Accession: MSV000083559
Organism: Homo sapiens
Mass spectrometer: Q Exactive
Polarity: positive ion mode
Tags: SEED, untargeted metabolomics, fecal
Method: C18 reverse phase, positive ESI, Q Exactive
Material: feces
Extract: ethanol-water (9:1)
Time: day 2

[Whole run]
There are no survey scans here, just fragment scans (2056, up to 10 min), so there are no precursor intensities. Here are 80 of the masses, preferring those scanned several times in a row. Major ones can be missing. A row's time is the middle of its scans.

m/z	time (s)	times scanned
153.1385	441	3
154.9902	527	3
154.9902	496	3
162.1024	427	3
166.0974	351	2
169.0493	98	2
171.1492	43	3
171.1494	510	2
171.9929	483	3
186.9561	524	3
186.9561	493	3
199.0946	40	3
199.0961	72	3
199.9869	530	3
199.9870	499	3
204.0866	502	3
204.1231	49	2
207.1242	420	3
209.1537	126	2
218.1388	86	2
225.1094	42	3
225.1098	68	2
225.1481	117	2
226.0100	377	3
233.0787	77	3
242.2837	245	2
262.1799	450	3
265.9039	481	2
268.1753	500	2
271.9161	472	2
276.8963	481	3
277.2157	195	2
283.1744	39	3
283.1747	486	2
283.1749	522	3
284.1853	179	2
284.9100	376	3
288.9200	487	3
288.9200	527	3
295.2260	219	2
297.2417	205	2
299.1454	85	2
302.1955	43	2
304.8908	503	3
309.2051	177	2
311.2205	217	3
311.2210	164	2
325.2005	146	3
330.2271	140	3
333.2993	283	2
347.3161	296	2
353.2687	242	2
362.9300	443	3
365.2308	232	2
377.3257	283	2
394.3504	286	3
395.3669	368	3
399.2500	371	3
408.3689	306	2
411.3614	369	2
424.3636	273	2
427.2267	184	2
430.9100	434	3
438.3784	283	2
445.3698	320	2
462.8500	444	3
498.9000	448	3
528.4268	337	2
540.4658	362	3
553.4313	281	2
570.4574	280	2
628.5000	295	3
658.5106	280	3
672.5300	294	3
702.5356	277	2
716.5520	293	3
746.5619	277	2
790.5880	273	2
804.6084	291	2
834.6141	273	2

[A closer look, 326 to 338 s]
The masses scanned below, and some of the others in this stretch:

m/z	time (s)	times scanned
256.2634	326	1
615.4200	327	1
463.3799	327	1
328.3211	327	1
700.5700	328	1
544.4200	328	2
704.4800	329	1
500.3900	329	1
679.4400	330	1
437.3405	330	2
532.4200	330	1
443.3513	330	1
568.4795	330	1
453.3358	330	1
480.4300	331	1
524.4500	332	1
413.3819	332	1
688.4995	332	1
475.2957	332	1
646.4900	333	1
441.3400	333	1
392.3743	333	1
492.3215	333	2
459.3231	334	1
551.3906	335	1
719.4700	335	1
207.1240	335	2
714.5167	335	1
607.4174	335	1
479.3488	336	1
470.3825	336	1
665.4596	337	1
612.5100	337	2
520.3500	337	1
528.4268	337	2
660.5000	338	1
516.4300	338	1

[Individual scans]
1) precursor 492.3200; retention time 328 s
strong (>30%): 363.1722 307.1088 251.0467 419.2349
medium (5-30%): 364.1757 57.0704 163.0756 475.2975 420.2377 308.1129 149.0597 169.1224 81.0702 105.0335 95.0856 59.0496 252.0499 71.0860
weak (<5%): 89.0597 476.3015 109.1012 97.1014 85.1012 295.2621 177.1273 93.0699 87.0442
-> Tentatively bis(2,4-ditert-butylphenyl) hydrogen phosphate, CC(C)(C)c1ccc(OP(=O)(O)Oc2ccc(C(C)(C)C)cc2C(C)(C)C)c(C(C)(C)C)c1 (C28H43O4P, [M+NH4]+). Confidence 0.61. Class: Organic phosphoric acids and derivatives.
Possible structures for C28H43O4P [M+NH4]+ (probability): bis(2,4-ditert-butylphenyl) hydrogen phosphate, CC(C)(C)c1ccc(OP(=O)(O)Oc2ccc(C(C)(C)C)cc2C(C)(C)C)c(C(C)(C)C)c1, p=61%; bis(2,6-ditert-butylphenyl) hydrogen phosphate, CC(C)(C)c1cccc(C(C)(C)C)c1OP(=O)(O)Oc1c(C(C)(C)C)cccc1C(C)(C)C, p=4%; bis(3,5-ditert-butylphenyl) hydrogen phosphate, CC(C)(C)c1cc(OP(=O)(O)Oc2cc(C(C)(C)C)cc(C(C)(C)C)c2)cc(C(C)(C)C)c1, p=3%; none of these, p=32%
Assigned peaks: 57.0704 C4H9+; 59.0496 C3H7O+; 71.0860 C5H11+; 81.0702 C6H9+; 95.0856 C7H11+; 105.0335 C7H5O+; 251.0467 C12H12O4P+; 307.1088 C16H20O4P+; 363.1722 C20H28O4P+; 419.2349 C24H36O4P+ loss of C4H11N; 475.2975 C28H44O4P+ loss of NH3

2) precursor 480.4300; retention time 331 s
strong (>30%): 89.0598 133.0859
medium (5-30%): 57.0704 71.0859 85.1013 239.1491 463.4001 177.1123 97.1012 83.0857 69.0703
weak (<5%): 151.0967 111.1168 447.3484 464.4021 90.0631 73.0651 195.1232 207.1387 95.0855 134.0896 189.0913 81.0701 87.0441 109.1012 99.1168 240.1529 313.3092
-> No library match. No formula scored well. By mass alone: 97.1012 C7H13+, 89.0598 C4H9O2+, 85.1013 C6H13+, 83.0857 C6H11+, 71.0859 C5H11+, 69.0703 C5H9+, 57.0704 C4H9+. Commonly read as 89.0598 (polyethylene glycol unit), though other structures fit.

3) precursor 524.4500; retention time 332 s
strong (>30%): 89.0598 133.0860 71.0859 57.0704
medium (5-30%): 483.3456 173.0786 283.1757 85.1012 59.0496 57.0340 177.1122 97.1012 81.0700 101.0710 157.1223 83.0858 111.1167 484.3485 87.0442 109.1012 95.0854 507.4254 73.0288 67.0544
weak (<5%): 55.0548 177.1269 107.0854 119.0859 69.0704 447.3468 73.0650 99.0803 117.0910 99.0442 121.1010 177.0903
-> Ion C28H62NO7+, likely [M+NH4]+ of C28H58O7; structure open. Confidence 0.77.
Possible structures for C28H58O7 [M+NH4]+ (probability): CCCCCCCCCCCCCCCCOCCOCCOCCOCCOCCOCCO, p=20%; CCCCCCCCCCCCCCCCOCC(COCCOCCOCCOCCO)OC (in silico), p=4%; none of these, p=76%
Assigned peaks: 55.0548 C4H7+; 57.0340 C3H5O+; 57.0704 C4H9+; 59.0496 C3H7O+; 67.0544 C5H7+; 69.0704 C5H9+; 71.0859 C5H11+; 73.0288 C3H5O2+; 73.0650 C4H9O+; 81.0700 C6H9+; 83.0858 C6H11+; 85.1012 C6H13+; 87.0442 C4H7O2+; 95.0854 C7H11+; 97.1012 C7H13+; 99.0803 C6H11O+; 107.0854 C8H11+; 109.1012 C8H13+; 111.1167 C8H15+; 119.0859 C9H11+; 157.1223 C9H17O2+; 177.1269 C12H17O+; 283.1757 C12H27O7+; 507.4254 C28H59O7+ loss of NH3

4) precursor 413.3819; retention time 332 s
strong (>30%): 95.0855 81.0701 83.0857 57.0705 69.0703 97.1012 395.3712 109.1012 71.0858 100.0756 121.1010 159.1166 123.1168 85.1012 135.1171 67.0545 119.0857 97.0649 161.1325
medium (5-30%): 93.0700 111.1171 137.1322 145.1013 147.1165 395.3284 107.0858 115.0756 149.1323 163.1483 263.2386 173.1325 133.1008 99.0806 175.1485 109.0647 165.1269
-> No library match. No formula scored well. Mass differences fit H2O to 395.3712. By mass alone: 173.1325 C13H17+, 163.1483 C12H19+, 161.1325 C12H17+, 159.1166 C12H15+, 149.1323 C11H17+, 147.1165 C11H15+, 145.1013 C11H13+, 137.1322 C10H17+, 135.1171 C10H15+, 133.1008 C10H13+, 123.1168 C9H15+, 121.1010 C9H13+, 119.0857 C9H11+, 111.1171 C8H15+, 109.1012 C8H13+, 107.0858 C8H11+, 97.1012 C7H13+, 95.0855 C7H11+, 93.0700 C7H9+, 85.1012 C6H13+, 83.0857 C6H11+, 81.0701 C6H9+, 71.0858 C5H11+, 69.0703 C5H9+, 67.0545 C5H7+, 57.0705 C4H9+.

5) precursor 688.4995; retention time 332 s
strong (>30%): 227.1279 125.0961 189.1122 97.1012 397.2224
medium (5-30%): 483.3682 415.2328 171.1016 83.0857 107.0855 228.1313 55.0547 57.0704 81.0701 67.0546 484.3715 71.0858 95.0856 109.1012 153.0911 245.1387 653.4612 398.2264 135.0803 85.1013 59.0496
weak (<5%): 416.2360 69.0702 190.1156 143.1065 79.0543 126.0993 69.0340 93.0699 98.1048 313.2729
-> Best ion formula, uncertain: C37H70NO10+.
Assigned peaks: 55.0547 C4H7+; 57.0704 C4H9+; 59.0496 C3H7O+; 67.0546 C5H7+; 69.0702 C5H9+; 71.0858 C5H11+; 81.0701 C6H9+; 83.0857 C6H11+; 85.1013 C6H13+; 95.0856 C7H11+; 97.1012 C7H13+; 107.0855 C8H11+; 109.1012 C8H13+; 125.0961 C8H13O+; 135.0803 C9H11O+; 143.1065 C8H15O2+; 153.0911 C9H13O2+; 171.1016 C9H15O3+; 189.1122 C9H17O4+; 227.1279 C12H19O4+; 245.1387 C12H21O5+; 415.2328 C21H35O8+; 483.3682 C28H51O6+; 653.4612 C37H65O9+ loss of H2O + NH3

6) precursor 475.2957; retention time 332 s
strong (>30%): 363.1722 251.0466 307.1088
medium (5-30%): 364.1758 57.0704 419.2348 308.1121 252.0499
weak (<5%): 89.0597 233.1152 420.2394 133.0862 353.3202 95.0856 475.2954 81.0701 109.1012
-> Elutes with scan 1, and the two masses fit one molecule, C28H43O4P, as [M+NH4]+ there and [M+H]+ here. The ion is then C28H44O4P+.
Assigned peaks: 57.0704 C4H9+; 251.0466 C12H12O4P+; 307.1088 C16H20O4P+; 363.1722 C20H28O4P+; 419.2348 C24H36O4P+ loss of C4H8; 475.2954 C28H44O4P+ (precursor)

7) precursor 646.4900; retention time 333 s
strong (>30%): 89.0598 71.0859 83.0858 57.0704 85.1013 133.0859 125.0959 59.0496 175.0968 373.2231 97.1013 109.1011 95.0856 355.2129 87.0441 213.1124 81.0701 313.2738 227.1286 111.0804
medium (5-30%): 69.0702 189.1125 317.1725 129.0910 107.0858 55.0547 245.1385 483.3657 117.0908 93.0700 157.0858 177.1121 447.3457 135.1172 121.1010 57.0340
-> Best ion formula, uncertain: C35H68NO9+.
Assigned peaks: 55.0547 C4H7+; 57.0340 C3H5O+; 57.0704 C4H9+; 59.0496 C3H7O+; 69.0702 C5H9+; 71.0859 C5H11+; 81.0701 C6H9+; 83.0858 C6H11+; 85.1013 C6H13+; 87.0441 C4H7O2+; 93.0700 C7H9+; 95.0856 C7H11+; 97.1013 C7H13+; 107.0858 C8H11+; 109.1011 C8H13+; 111.0804 C7H11O+; 117.0908 C6H13O2+; 121.1010 C9H13+; 125.0959 C8H13O+; 129.0910 C7H13O2+; 135.1172 C10H15+; 157.0858 C8H13O3+; 175.0968 C8H15O4+; 189.1125 C9H17O4+; 213.1124 C11H17O4+; 227.1286 C12H19O4+; 245.1385 C12H21O5+; 313.2738 C19H37O3+; 355.2129 C19H31O6+; 373.2231 C19H33O7+; 483.3657 C28H51O6+

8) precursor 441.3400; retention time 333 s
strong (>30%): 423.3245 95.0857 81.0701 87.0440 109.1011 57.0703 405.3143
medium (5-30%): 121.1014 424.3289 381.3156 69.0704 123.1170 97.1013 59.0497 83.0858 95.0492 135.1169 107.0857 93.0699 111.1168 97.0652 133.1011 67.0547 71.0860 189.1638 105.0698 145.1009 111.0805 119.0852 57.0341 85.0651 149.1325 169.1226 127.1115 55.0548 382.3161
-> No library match. No formula scored well. By mass alone: 149.1325 C11H17+, 145.1009 C11H13+, 135.1169 C10H15+, 133.1011 C10H13+, 123.1170 C9H15+, 121.1014 C9H13+, 119.0852 C9H11+, 111.1168 C8H15+, 109.1011 C8H13+, 107.0857 C8H11+, 105.0698 C8H9+, 97.1013 C7H13+, 97.0652 C6H9O+, 95.0857 C7H11+, 93.0699 C7H9+, 87.0440 C4H7O2+, 85.0651 C5H9O+, 83.0858 C6H11+, 81.0701 C6H9+, 71.0860 C5H11+, 69.0704 C5H9+, 67.0547 C5H7+, 59.0497 C3H7O+, 57.0703 C4H9+, 57.0341 C3H5O+, 55.0548 C4H7+.

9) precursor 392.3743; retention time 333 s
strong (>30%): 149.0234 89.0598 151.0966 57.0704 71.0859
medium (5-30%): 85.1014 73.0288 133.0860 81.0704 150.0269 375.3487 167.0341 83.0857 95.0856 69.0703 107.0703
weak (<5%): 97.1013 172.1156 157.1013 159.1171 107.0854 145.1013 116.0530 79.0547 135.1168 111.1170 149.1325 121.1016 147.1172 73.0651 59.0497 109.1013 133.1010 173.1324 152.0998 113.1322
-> The ion is C22H50NO4+. Confidence 0.97.
Assigned peaks: 57.0704 C4H9+; 69.0703 C5H9+; 71.0859 C5H11+; 73.0288 C3H5O2+; 81.0704 C6H9+; 83.0857 C6H11+; 85.1014 C6H13+; 95.0856 C7H11+; 97.1013 C7H13+; 107.0703 C4H11O3+; 107.0854 C8H11+; 151.0966 C6H15O4+; 375.3487 C22H47O4+ loss of NH3

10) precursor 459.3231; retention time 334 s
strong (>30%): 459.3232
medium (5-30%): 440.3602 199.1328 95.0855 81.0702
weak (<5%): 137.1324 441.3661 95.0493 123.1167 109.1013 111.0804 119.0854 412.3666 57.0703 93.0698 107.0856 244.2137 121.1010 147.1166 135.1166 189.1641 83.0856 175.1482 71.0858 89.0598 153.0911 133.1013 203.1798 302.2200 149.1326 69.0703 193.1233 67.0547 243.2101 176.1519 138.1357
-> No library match. No formula scored well. By mass alone: 149.1326 C11H17+, 147.1166 C11H15+, 137.1324 C10H17+, 135.1166 C10H15+, 133.1013 C10H13+, 123.1167 C9H15+, 121.1010 C9H13+, 119.0854 C9H11+, 109.1013 C8H13+, 107.0856 C8H11+, 95.0855 C7H11+, 93.0698 C7H9+, 89.0598 C4H9O2+, 83.0856 C6H11+, 81.0702 C6H9+, 71.0858 C5H11+, 69.0703 C5H9+, 67.0547 C5H7+, 57.0703 C4H9+.

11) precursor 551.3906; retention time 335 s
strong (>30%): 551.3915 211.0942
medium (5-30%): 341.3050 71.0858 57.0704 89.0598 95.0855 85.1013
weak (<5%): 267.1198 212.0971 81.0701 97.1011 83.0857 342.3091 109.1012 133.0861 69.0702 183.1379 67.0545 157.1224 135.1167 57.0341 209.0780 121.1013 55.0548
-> Elutes with scan 3, and together they fit one molecule, C28H58O7, as [M+NH4]+ there and [M+2Na-H]+ here. From this scan alone: Best ion formula, uncertain: C30H56NaO7+.
Assigned peaks: 57.0704 C4H9+; 67.0545 C5H7+; 69.0702 C5H9+; 71.0858 C5H11+; 81.0701 C6H9+; 83.0857 C6H11+; 85.1013 C6H13+; 95.0855 C7H11+; 97.1011 C7H13+; 109.1012 C8H13+; 157.1224 C9H17O2+; 183.1379 C11H19O2+; 211.0942 C9H16NaO4+; 267.1198 C12H20NaO5+; 341.3050 C21H41O3+; 551.3915 C30H56NaO7+ (precursor)

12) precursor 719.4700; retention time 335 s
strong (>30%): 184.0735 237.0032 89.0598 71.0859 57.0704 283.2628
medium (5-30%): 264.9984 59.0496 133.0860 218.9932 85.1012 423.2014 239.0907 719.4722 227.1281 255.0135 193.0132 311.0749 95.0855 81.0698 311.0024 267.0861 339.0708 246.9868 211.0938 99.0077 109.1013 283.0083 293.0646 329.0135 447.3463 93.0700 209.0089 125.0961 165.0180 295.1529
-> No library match. Formula candidates: C41H67O10+, score 0.14. By mass alone: 109.1013 C8H13+, 99.0077 C4H3O3+, 95.0855 C7H11+, 93.0700 C7H9+, 89.0598 C4H9O2+, 85.1012 C6H13+, 81.0698 C6H9+, 71.0859 C5H11+, 59.0496 C3H7O+, 57.0704 C4H9+. Commonly read as 89.0598 (polyethylene glycol unit), though other structures fit.

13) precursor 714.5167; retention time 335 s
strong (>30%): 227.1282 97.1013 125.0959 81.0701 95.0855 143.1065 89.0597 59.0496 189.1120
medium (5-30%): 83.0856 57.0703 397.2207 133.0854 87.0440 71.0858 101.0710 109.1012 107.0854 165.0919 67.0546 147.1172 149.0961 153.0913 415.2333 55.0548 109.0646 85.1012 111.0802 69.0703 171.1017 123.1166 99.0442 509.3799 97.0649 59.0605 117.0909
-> Best ion formula, uncertain: C39H72NO10+.
Assigned peaks: 55.0548 C4H7+; 57.0703 C4H9+; 59.0496 C3H7O+; 67.0546 C5H7+; 69.0703 C5H9+; 71.0858 C5H11+; 81.0701 C6H9+; 83.0856 C6H11+; 85.1012 C6H13+; 87.0440 C4H7O2+; 95.0855 C7H11+; 97.0649 C6H9O+; 97.1013 C7H13+; 99.0442 C5H7O2+; 107.0854 C8H11+; 109.0646 C7H9O+; 109.1012 C8H13+; 111.0802 C7H11O+; 117.0909 C6H13O2+; 123.1166 C9H15+; 125.0959 C8H13O+; 143.1065 C8H15O2+; 147.1172 C11H15+; 149.0961 C10H13O+; 153.0913 C9H13O2+; 165.0919 C10H13O2+; 171.1017 C9H15O3+; 189.1120 C9H17O4+; 227.1282 C12H19O4+; 397.2207 C21H33O7+; 415.2333 C21H35O8+

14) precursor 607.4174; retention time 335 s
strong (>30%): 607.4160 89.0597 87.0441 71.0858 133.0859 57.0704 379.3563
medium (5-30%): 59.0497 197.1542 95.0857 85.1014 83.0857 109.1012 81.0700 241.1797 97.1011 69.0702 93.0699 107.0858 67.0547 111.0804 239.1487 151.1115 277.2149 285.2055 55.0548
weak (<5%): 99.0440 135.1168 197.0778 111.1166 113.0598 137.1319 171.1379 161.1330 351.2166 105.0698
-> Best ion formula, uncertain: C33H60NaO8+. Another ion of the same compound would help confirm this. Confidence 0.70.
Assigned peaks: 55.0548 C4H7+; 57.0704 C4H9+; 59.0497 C3H7O+; 67.0547 C5H7+; 69.0702 C5H9+; 71.0858 C5H11+; 81.0700 C6H9+; 83.0857 C6H11+; 85.1014 C6H13+; 87.0441 C4H7O2+; 93.0699 C7H9+; 95.0857 C7H11+; 97.1011 C7H13+; 99.0440 C5H7O2+; 105.0698 C8H9+; 107.0858 C8H11+; 109.1012 C8H13+; 111.0804 C7H11O+; 111.1166 C8H15+; 113.0598 C6H9O2+; 135.1168 C10H15+; 137.1319 C10H17+; 151.1115 C10H15O+; 161.1330 C12H17+; 171.1379 C10H19O2+; 197.0778 C8H14NaO4+; 197.1542 C12H21O2+; 239.1487 C10H23O6+; 241.1797 C14H25O3+; 351.2166 C20H31O5+; 607.4160 C33H60NaO8+ (precursor)

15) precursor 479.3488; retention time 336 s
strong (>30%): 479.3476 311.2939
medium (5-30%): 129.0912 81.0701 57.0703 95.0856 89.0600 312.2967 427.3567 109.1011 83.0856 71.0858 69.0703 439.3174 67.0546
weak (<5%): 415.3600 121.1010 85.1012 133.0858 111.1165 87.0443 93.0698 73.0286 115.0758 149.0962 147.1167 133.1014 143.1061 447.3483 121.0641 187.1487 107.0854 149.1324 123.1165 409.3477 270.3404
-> Ion C30H48NaO3+, likely [M+Na]+ of C30H48O3; structure open. This scan alone may not settle the call. Confidence 0.88.
Possible structures for C30H48O3 [M+Na]+ (probability): Testosterone undecanoate, CCCCCCCCCCC(=O)OC1CCC2C3CCC4=CC(=O)CCC4(C)C3CCC12C, p=34%; Nandrolone laurate, CCCCCCCCCCCC(=O)OC1CCC2C3CCC4=CC(=O)CCC4C3CCC12C, p=18%; CC(=CCC(=O)C1=C(C)C(=O)C(C)=C(C)C1=O)CCCC(C)CCCC(C)CCCC(C)C, p=6%; CC(C)CCCC(C)C1CCC2C3CCC4CC5(CCC4(C)C3CCC12C)CC(=O)OC5=O, p=3%; none of these, p=39%
Assigned peaks: 57.0703 C4H9+; 67.0546 C5H7+; 69.0703 C5H9+; 71.0858 C5H11+; 73.0286 C3H5O2+; 81.0701 C6H9+; 83.0856 C6H11+; 85.1012 C6H13+; 87.0443 C4H7O2+; 93.0698 C7H9+; 95.0856 C7H11+; 107.0854 C8H11+; 109.1011 C8H13+; 111.1165 C8H15+; 115.0758 C6H11O2+; 121.0641 C8H9O+; 121.1010 C9H13+; 123.1165 C9H15+; 129.0912 C7H13O2+; 133.1014 C10H13+; 143.1061 C8H15O2+; 147.1167 C11H15+; 149.0962 C10H13O+; 149.1324 C11H17+; 187.1487 C14H19+; 311.2939 C20H39O2+; 409.3477 C29H45O+ loss of CH3NaO2; 439.3174 C27H44NaO3+ loss of C3H4; 479.3476 C30H48NaO3+ (precursor)

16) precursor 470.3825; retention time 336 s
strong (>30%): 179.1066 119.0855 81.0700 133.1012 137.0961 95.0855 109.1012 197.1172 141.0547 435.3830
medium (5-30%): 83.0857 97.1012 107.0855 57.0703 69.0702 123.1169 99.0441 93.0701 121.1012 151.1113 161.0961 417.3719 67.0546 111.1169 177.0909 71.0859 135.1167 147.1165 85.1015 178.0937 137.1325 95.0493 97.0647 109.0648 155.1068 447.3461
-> Best ion formula, uncertain: C27H52NO5+. Another ion of the same compound would help confirm this. Confidence 0.74.
Assigned peaks: 57.0703 C4H9+; 67.0546 C5H7+; 69.0702 C5H9+; 71.0859 C5H11+; 81.0700 C6H9+; 83.0857 C6H11+; 85.1015 C6H13+; 93.0701 C7H9+; 95.0493 C6H7O+; 95.0855 C7H11+; 97.0647 C6H9O+; 97.1012 C7H13+; 99.0441 C5H7O2+; 107.0855 C8H11+; 109.0648 C7H9O+; 109.1012 C8H13+; 111.1169 C8H15+; 119.0855 C9H11+; 121.1012 C9H13+; 123.1169 C9H15+; 133.1012 C10H13+; 135.1167 C10H15+; 137.0961 C9H13O+; 137.1325 C10H17+; 141.0547 C7H9O3+; 147.1165 C11H15+; 151.1113 C10H15O+; 155.1068 C9H15O2+; 161.0961 C11H13O+; 177.0909 C11H13O2+; 179.1066 C11H15O2+; 197.1172 C11H17O3+

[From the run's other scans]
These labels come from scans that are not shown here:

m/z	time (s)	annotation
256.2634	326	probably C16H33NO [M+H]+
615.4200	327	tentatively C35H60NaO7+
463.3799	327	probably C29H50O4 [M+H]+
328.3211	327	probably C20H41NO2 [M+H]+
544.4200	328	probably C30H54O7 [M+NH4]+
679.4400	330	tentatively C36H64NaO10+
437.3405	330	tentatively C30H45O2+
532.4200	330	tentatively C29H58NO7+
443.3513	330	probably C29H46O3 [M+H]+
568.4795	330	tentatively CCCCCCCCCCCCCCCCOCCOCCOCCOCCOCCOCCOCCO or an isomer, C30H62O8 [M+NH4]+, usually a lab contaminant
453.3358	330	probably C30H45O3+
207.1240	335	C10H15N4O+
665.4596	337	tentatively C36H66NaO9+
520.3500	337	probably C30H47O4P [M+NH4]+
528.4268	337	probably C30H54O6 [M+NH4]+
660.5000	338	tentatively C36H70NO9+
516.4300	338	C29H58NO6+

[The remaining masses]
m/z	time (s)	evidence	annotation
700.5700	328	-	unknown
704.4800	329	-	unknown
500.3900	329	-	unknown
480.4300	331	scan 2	unknown
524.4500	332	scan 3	probably C28H58O7 [M+NH4]+
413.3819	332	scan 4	unknown
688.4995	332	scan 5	tentatively C37H70NO10+
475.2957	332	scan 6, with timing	probably [M+H]+ of the molecule that gives 492.3215 (C28H43O4P), usually a lab contaminant
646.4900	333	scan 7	tentatively C35H68NO9+
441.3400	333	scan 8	unknown
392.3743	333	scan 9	C22H50NO4+
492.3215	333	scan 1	tentatively bis(2,4-ditert-butylphenyl) hydrogen phosphate, C28H43O4P [M+NH4]+, usually a lab contaminant
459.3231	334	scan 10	unknown
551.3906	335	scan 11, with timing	tentatively C30H56NaO7+, though it may just be [M+2Na-H]+ of the molecule that gives 524.4500 (C28H58O7)
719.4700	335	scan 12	unknown
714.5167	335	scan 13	tentatively C39H72NO10+
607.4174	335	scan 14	tentatively C33H60NaO8+
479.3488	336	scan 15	probably C30H48O3 [M+Na]+
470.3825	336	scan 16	tentatively C27H52NO5+
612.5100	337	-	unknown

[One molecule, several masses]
- At 333 s, 2 masses probably come from one molecule, tentatively bis(2,4-ditert-butylphenyl) hydrogen phosphate (C28H43O4P), usually a lab contaminant: 492.3215 [M+NH4]+ and 475.2957 [M+H]+.